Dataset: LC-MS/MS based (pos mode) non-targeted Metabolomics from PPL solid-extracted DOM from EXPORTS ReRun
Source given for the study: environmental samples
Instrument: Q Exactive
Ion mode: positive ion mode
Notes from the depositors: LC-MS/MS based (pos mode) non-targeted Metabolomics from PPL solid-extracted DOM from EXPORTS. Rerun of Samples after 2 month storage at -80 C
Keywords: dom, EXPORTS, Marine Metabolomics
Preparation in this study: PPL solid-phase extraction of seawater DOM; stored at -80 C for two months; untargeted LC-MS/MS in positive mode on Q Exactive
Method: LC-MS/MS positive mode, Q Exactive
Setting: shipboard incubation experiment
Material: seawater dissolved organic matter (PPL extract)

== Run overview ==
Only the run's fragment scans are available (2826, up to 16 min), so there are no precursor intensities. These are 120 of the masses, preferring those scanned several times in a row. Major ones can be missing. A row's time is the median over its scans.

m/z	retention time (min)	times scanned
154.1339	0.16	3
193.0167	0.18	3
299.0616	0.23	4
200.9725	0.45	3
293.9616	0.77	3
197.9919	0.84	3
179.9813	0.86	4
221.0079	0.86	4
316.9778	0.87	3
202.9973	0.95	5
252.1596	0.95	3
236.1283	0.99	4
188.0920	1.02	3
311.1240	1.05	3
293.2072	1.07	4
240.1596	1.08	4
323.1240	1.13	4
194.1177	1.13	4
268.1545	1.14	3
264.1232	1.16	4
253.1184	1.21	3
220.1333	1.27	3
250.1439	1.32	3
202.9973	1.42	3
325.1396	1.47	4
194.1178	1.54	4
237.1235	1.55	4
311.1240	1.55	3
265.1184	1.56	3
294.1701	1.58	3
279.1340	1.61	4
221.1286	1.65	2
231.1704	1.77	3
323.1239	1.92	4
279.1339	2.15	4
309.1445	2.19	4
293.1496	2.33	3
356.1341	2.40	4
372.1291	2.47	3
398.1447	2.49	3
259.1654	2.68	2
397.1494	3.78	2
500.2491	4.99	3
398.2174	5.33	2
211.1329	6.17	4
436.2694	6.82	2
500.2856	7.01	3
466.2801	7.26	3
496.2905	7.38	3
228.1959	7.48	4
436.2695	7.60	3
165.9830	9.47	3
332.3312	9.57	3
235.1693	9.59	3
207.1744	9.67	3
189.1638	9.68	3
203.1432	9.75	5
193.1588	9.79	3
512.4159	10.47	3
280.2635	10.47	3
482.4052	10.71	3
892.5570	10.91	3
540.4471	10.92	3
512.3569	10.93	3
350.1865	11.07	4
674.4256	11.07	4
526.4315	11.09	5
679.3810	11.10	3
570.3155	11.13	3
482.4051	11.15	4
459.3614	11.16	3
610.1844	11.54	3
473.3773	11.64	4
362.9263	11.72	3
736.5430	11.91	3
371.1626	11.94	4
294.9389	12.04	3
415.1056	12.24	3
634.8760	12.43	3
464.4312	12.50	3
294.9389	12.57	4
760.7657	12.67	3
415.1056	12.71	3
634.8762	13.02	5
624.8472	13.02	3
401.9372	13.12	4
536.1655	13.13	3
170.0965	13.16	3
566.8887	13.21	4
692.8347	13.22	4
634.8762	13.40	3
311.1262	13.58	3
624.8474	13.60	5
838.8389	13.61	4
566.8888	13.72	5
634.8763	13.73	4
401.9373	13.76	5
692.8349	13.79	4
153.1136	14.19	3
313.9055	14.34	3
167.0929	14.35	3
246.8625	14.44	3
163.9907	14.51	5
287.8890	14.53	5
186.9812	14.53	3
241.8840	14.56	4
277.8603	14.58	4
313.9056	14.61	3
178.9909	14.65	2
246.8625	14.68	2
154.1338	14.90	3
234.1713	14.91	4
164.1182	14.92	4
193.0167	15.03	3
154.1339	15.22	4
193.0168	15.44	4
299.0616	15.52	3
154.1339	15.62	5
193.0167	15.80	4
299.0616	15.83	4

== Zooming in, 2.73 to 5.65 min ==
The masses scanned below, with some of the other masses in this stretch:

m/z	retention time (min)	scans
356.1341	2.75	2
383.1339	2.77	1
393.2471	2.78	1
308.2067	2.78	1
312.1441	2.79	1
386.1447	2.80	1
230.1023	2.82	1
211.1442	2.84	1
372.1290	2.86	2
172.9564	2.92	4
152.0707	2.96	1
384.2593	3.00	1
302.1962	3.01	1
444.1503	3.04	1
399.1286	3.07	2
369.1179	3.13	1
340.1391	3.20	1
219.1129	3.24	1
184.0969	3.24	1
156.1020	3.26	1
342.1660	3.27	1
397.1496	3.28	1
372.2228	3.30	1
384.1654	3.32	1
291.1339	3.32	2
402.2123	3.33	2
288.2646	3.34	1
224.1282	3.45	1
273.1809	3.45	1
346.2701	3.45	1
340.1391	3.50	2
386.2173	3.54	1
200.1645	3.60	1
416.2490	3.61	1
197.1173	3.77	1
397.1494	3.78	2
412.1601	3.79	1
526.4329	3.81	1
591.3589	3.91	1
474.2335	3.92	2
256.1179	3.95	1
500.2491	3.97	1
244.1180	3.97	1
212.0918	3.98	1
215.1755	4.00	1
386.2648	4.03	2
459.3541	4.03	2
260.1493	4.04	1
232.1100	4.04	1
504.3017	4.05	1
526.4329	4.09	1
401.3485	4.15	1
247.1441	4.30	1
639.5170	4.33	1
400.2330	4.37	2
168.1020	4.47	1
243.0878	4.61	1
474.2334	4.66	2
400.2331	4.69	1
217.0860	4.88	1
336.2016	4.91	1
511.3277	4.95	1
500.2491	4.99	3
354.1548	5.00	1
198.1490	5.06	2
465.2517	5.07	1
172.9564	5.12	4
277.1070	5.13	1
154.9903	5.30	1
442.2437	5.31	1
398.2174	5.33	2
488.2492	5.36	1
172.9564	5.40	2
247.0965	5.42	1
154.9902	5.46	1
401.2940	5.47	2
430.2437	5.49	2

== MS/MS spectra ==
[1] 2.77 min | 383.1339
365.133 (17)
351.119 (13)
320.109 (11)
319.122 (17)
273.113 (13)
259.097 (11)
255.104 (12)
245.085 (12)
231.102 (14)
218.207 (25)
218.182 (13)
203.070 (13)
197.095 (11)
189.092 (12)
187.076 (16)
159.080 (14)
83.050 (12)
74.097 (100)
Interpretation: Best ion formula, uncertain: C18H23O9+. This scan alone may not settle the call.

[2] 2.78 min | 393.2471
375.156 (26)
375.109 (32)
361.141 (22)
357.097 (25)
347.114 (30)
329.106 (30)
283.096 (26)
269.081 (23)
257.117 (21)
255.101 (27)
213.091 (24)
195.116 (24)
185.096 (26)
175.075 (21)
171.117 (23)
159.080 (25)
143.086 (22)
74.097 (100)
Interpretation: By mass alone: 171.117 C13H15+, 143.086 C11H11+, 74.097 C4H12N+.

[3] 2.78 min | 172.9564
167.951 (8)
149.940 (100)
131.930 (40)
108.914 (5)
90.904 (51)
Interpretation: Reads as inorganic or metal-containing ion. Confidence 0.80.

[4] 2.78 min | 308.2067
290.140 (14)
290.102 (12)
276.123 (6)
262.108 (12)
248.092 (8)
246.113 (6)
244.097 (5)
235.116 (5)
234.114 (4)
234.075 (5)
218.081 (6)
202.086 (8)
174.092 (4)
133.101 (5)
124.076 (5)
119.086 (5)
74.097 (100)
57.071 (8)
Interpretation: Best ion formula, uncertain: C14H30NO6+. Another ion of the same compound would help confirm this. Confidence 0.84.
Peaks:
  m/z 133.101 C10H13+
  m/z 124.076 C7H10NO+
  m/z 119.086 C9H11+
  m/z 74.097 C4H12N+
  m/z 57.071 C4H9+

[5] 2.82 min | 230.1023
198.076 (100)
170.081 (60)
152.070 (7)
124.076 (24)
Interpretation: C10H16NO5+; most likely C10H15NO5 as [M+H]+. No structure assigned. Confidence 0.95.
Peaks:
  m/z 198.076 C9H12NO4+ loss of CH4O
  m/z 170.081 C8H12NO3+ loss of C2H4O2
  m/z 152.070 C8H10NO2+ loss of C2H6O3
  m/z 124.076 C7H10NO+ loss of C3H6O4

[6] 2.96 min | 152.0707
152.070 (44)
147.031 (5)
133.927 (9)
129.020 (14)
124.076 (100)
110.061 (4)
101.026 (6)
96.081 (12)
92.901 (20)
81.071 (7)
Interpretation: The ion is C8H10NO2+. Confidence 1.00.
Peaks:
  m/z 152.070 C8H10NO2+ precursor
  m/z 124.076 C7H10NO+ loss of CO
  m/z 110.061 C6H8NO+ loss of C2H2O
  m/z 96.081 C6H10N+ loss of C2O2
  m/z 81.071 C6H9+ loss of C2HNO2

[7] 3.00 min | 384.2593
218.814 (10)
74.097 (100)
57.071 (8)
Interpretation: By mass alone: 74.097 C4H12N+, 57.071 C4H9+. Candidate ion formulas, none certain: C17H38NO8+, score 0.11.

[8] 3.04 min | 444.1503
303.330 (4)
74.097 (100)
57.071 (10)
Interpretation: By mass alone: 74.097 C4H12N+. Candidate ion formulas, none certain: C19H26NO11+, score 0.51.

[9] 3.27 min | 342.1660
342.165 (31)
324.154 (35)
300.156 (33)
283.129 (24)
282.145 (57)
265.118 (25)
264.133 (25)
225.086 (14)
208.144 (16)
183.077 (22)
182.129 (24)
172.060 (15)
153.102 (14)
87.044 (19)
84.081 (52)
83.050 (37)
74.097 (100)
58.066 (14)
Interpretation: Best ion formula, uncertain: C15H24N3O6+. Confidence 0.79.
Peaks:
  m/z 342.165 C15H24N3O6+ precursor
  m/z 300.156 C13H22N3O5+ loss of C2H2O
  m/z 283.129 C13H19N2O5+ loss of C2H5NO
  m/z 282.145 C13H20N3O4+ loss of C2H4O2
  m/z 183.077 C8H11N2O3+ loss of C7H13NO3
  m/z 182.129 C9H16N3O+ loss of C6H8O5
  m/z 172.060 C7H10NO4+ loss of C8H14N2O2
  m/z 153.102 C8H13N2O+ loss of C7H11NO5
  m/z 87.044 C4H7O2+
  m/z 84.081 C5H10N+
  m/z 83.050 C5H7O+
  m/z 74.097 C4H12N+
  m/z 58.066 C3H8N+

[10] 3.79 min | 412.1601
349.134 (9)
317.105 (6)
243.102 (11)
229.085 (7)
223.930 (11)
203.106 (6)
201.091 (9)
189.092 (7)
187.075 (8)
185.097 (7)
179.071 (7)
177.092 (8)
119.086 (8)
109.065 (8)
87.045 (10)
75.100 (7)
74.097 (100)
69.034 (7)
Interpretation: Best ion formula, uncertain: C19H26NO9+. Confidence 0.83.
Peaks:
  m/z 243.102 C15H15O3+ loss of C4H11NO6
  m/z 203.106 C13H15O2+
  m/z 201.091 C13H13O2+
  m/z 189.092 C12H13O2+
  m/z 185.097 C13H13O+
  m/z 179.071 C10H11O3+
  m/z 177.092 C11H13O2+
  m/z 119.086 C9H11+
  m/z 109.065 C7H9O+
  m/z 87.045 C4H7O2+
  m/z 69.034 C4H5O+

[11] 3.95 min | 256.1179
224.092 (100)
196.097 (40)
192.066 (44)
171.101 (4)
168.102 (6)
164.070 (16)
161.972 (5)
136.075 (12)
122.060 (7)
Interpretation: C12H18NO5+; most likely C12H17NO5 as [M+H]+. No structure assigned. Confidence 0.94.
Candidates for C12H17NO5 [M+H]+, with the chance of each:
  COC(=O)CCC1(C)C=C(CC(=O)OC)NC1=O, p=8%
  COC(=O)C=C1CNC(=O)C1(C)CCC(=O)OC, p=6%
  COC(=O)CCC1C(=O)NC2(C)OC(=O)CC12C, p=4%
  not listed, p=82%
Peaks:
  m/z 224.092 C11H14NO4+ loss of CH4O
  m/z 196.097 C10H14NO3+ loss of C2H4O2
  m/z 192.066 C10H10NO3+
  m/z 171.101 C9H15O3+ loss of C3H3NO2
  m/z 168.102 C9H14NO2+ loss of C3H4O3
  m/z 164.070 C9H10NO2+ loss of C3H8O3
  m/z 136.075 C8H10NO+ loss of C4H8O4
  m/z 122.060 C7H8NO+ loss of C5H10O4

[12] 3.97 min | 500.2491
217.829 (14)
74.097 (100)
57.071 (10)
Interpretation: By mass alone: 74.097 C4H12N+, 57.071 C4H9+. Candidate ion formulas, none certain: C24H38NO10+, score 0.50.

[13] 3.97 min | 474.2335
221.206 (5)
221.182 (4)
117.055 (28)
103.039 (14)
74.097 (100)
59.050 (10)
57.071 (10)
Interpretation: Best ion formula, uncertain: C22H36NO10+. Confidence 0.73.
Peaks:
  m/z 117.055 C5H9O3+
  m/z 103.039 C4H7O3+
  m/z 74.097 C4H12N+
  m/z 59.050 C3H7O+
  m/z 57.071 C4H9+

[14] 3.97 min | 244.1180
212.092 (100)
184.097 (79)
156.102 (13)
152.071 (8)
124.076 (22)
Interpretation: The ion is C11H18NO5+. Confidence 1.00. Likely class: Carboxylic acids and derivatives.
Peaks:
  m/z 212.092 C10H14NO4+ loss of CH4O
  m/z 184.097 C9H14NO3+ loss of C2H4O2
  m/z 156.102 C8H14NO2+ loss of C3H4O3
  m/z 152.071 C8H10NO2+ loss of C3H8O3
  m/z 124.076 C7H10NO+ loss of C4H8O4

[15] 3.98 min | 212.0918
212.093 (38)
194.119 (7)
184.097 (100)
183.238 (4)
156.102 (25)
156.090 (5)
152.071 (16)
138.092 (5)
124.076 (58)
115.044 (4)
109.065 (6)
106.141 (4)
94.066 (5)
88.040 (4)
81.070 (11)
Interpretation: The ion is C10H14NO4+. Confidence 0.99.
Peaks:
  m/z 212.093 C10H14NO4+ precursor
  m/z 184.097 C9H14NO3+ loss of CO
  m/z 156.102 C8H14NO2+ loss of C2O2
  m/z 152.071 C8H10NO2+ loss of C2H4O2
  m/z 138.092 C8H12NO+ loss of C2H2O3
  m/z 124.076 C7H10NO+ loss of C3H4O3
  m/z 109.065 C7H9O+ loss of C3H5NO3
  m/z 94.066 C6H8N+ loss of C4H6O4
  m/z 88.040 C3H6NO2+ loss of C7H8O2
  m/z 81.070 C6H9+ loss of C4H5NO4

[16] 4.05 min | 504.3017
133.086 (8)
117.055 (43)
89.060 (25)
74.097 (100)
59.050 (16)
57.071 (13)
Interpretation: The ion is C21H46NO12+. Confidence 0.98. Likely class: Carboxylic acids and derivatives.
Peaks:
  m/z 133.086 C6H13O3+
  m/z 117.055 C5H9O3+
  m/z 89.060 C4H9O2+
  m/z 59.050 C3H7O+
  m/z 57.071 C4H9+

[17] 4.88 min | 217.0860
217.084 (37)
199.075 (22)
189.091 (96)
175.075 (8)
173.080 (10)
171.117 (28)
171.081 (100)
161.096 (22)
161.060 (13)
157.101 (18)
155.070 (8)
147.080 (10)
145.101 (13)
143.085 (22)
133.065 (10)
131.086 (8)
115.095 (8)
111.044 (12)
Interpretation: The ion is C13H13O3+. Confidence 1.00.
Peaks:
  m/z 217.084 C13H13O3+ precursor
  m/z 199.075 C13H11O2+ loss of H2O
  m/z 189.091 C12H13O2+ loss of CO
  m/z 175.075 C11H11O2+ loss of C2H2O
  m/z 171.081 C12H11O+ loss of CH2O2
  m/z 161.096 C11H13O+ loss of C2O2
  m/z 161.060 C10H9O2+ loss of C3H4O
  m/z 147.080 C10H11O+ loss of C3H2O2
  m/z 145.101 C11H13+ loss of C2O3
  m/z 143.085 C11H11+ loss of C2H2O3
  m/z 133.065 C9H9O+ loss of C4H4O2
  m/z 131.086 C10H11+ loss of C3H2O3
  m/z 111.044 C6H7O2+ loss of C7H6O

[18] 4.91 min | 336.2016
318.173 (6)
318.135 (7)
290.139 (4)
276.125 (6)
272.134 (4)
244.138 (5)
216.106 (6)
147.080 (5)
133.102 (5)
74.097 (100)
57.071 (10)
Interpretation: Candidate ion formulas, none certain: C15H30NO7+, score 0.75. Under C15H30NO7+: fragments: 147.080 C10H11O+, 133.102 C10H13+, 57.071 C4H9+.

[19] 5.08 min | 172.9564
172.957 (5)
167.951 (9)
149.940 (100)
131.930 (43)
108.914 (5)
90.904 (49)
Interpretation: Reads as inorganic or metal-containing ion. Confidence 0.80.

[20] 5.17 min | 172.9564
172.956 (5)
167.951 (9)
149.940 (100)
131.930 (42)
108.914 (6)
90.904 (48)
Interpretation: Reads as inorganic or metal-containing ion. Confidence 0.80.

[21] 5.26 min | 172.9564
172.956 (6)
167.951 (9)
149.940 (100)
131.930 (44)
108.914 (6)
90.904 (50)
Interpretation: Reads as inorganic or metal-containing ion. Confidence 0.80.

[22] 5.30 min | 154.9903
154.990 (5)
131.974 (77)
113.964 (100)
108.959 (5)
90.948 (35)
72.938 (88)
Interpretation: Reads as inorganic or metal-containing ion. Confidence 0.80.

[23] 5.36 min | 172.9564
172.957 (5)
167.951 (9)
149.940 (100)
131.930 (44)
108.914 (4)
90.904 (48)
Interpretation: Reads as inorganic or metal-containing ion. Confidence 0.80.

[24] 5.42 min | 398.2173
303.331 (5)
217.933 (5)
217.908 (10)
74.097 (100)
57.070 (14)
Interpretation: Best ion formula, uncertain: C20H32NO7+. Another ion of the same compound would help confirm this. Confidence 0.74.
Peaks:
  m/z 74.097 C4H12N+
  m/z 57.070 C4H9+

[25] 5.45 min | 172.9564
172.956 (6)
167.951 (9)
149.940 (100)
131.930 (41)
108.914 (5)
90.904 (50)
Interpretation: Reads as inorganic or metal-containing ion. Confidence 0.80.

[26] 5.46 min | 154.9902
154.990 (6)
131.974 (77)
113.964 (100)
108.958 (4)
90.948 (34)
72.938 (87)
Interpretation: Reads as inorganic or metal-containing ion. Confidence 0.80.

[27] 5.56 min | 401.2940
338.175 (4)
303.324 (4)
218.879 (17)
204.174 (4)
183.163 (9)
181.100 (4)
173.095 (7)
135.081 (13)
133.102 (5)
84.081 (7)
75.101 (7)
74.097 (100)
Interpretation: By mass alone: 135.081 C9H11O+, 84.081 C5H10N+, 74.097 C4H12N+.

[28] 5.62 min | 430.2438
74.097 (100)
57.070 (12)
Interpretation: Best ion formula, uncertain: C21H36NO8+. Confidence 0.60.
Peaks:
  m/z 74.097 C4H12N+
  m/z 57.070 C4H9+

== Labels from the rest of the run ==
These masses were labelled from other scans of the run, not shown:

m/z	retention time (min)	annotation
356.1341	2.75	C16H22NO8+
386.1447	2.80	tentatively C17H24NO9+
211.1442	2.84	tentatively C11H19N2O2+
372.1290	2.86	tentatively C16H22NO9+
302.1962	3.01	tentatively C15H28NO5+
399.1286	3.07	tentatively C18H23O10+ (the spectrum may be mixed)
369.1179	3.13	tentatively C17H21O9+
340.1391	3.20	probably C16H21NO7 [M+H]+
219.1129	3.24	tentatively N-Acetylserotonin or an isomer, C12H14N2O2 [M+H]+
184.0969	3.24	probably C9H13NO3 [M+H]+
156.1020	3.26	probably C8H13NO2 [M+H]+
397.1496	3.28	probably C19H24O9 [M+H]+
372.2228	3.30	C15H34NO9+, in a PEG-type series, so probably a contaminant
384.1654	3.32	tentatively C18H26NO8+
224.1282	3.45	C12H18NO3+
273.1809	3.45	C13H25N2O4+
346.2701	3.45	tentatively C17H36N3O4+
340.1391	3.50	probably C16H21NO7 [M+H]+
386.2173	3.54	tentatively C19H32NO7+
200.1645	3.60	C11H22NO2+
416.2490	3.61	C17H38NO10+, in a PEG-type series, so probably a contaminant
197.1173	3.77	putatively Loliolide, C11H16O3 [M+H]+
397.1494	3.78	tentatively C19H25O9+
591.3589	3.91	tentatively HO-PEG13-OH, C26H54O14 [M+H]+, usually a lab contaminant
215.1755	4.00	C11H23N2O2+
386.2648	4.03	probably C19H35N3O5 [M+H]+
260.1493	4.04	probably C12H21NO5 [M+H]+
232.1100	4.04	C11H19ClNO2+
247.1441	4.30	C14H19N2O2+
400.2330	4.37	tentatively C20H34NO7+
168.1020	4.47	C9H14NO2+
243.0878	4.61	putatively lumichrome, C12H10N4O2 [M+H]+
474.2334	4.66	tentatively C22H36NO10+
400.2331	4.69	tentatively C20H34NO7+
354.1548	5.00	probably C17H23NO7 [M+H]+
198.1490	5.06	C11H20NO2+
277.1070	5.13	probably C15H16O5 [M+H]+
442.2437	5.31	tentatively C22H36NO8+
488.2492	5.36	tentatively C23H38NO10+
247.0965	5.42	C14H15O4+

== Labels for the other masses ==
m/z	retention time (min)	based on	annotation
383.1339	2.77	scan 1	tentatively C18H23O9+
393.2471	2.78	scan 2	unknown
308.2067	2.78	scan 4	tentatively C14H30NO6+
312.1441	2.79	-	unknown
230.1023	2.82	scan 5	probably C10H15NO5 [M+H]+
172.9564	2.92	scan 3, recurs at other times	probably an inorganic or metal-containing ion (perhaps background, or a peak's tail)
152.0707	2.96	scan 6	C8H10NO2+
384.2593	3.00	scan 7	unknown
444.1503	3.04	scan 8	unknown
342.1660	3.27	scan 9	tentatively C15H24N3O6+
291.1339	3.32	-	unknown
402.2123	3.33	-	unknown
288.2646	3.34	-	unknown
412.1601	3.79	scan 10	tentatively C19H26NO9+
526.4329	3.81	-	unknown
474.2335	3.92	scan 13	tentatively C22H36NO10+
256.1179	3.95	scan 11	probably C12H17NO5 [M+H]+
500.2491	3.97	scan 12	unknown
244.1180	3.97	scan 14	C11H18NO5+
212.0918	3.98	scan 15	C10H14NO4+
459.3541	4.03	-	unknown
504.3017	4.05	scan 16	C21H46NO12+, in a PEG-type series, so probably a contaminant
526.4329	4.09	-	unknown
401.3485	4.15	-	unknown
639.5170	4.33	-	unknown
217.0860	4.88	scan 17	C13H13O3+
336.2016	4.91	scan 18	unknown
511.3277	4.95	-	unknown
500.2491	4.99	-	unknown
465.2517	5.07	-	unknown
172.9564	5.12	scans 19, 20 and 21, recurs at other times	probably an inorganic or metal-containing ion (perhaps background, or a peak's tail)
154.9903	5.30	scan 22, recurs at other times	probably an inorganic or metal-containing ion (perhaps background, or a peak's tail)
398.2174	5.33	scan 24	tentatively C20H32NO7+
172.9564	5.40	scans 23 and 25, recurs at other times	probably an inorganic or metal-containing ion (perhaps background, or a peak's tail)
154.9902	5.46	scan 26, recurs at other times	probably an inorganic or metal-containing ion (perhaps background, or a peak's tail)
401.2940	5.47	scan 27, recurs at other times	unknown (perhaps background, or a peak's tail)
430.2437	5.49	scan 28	tentatively C21H36NO8+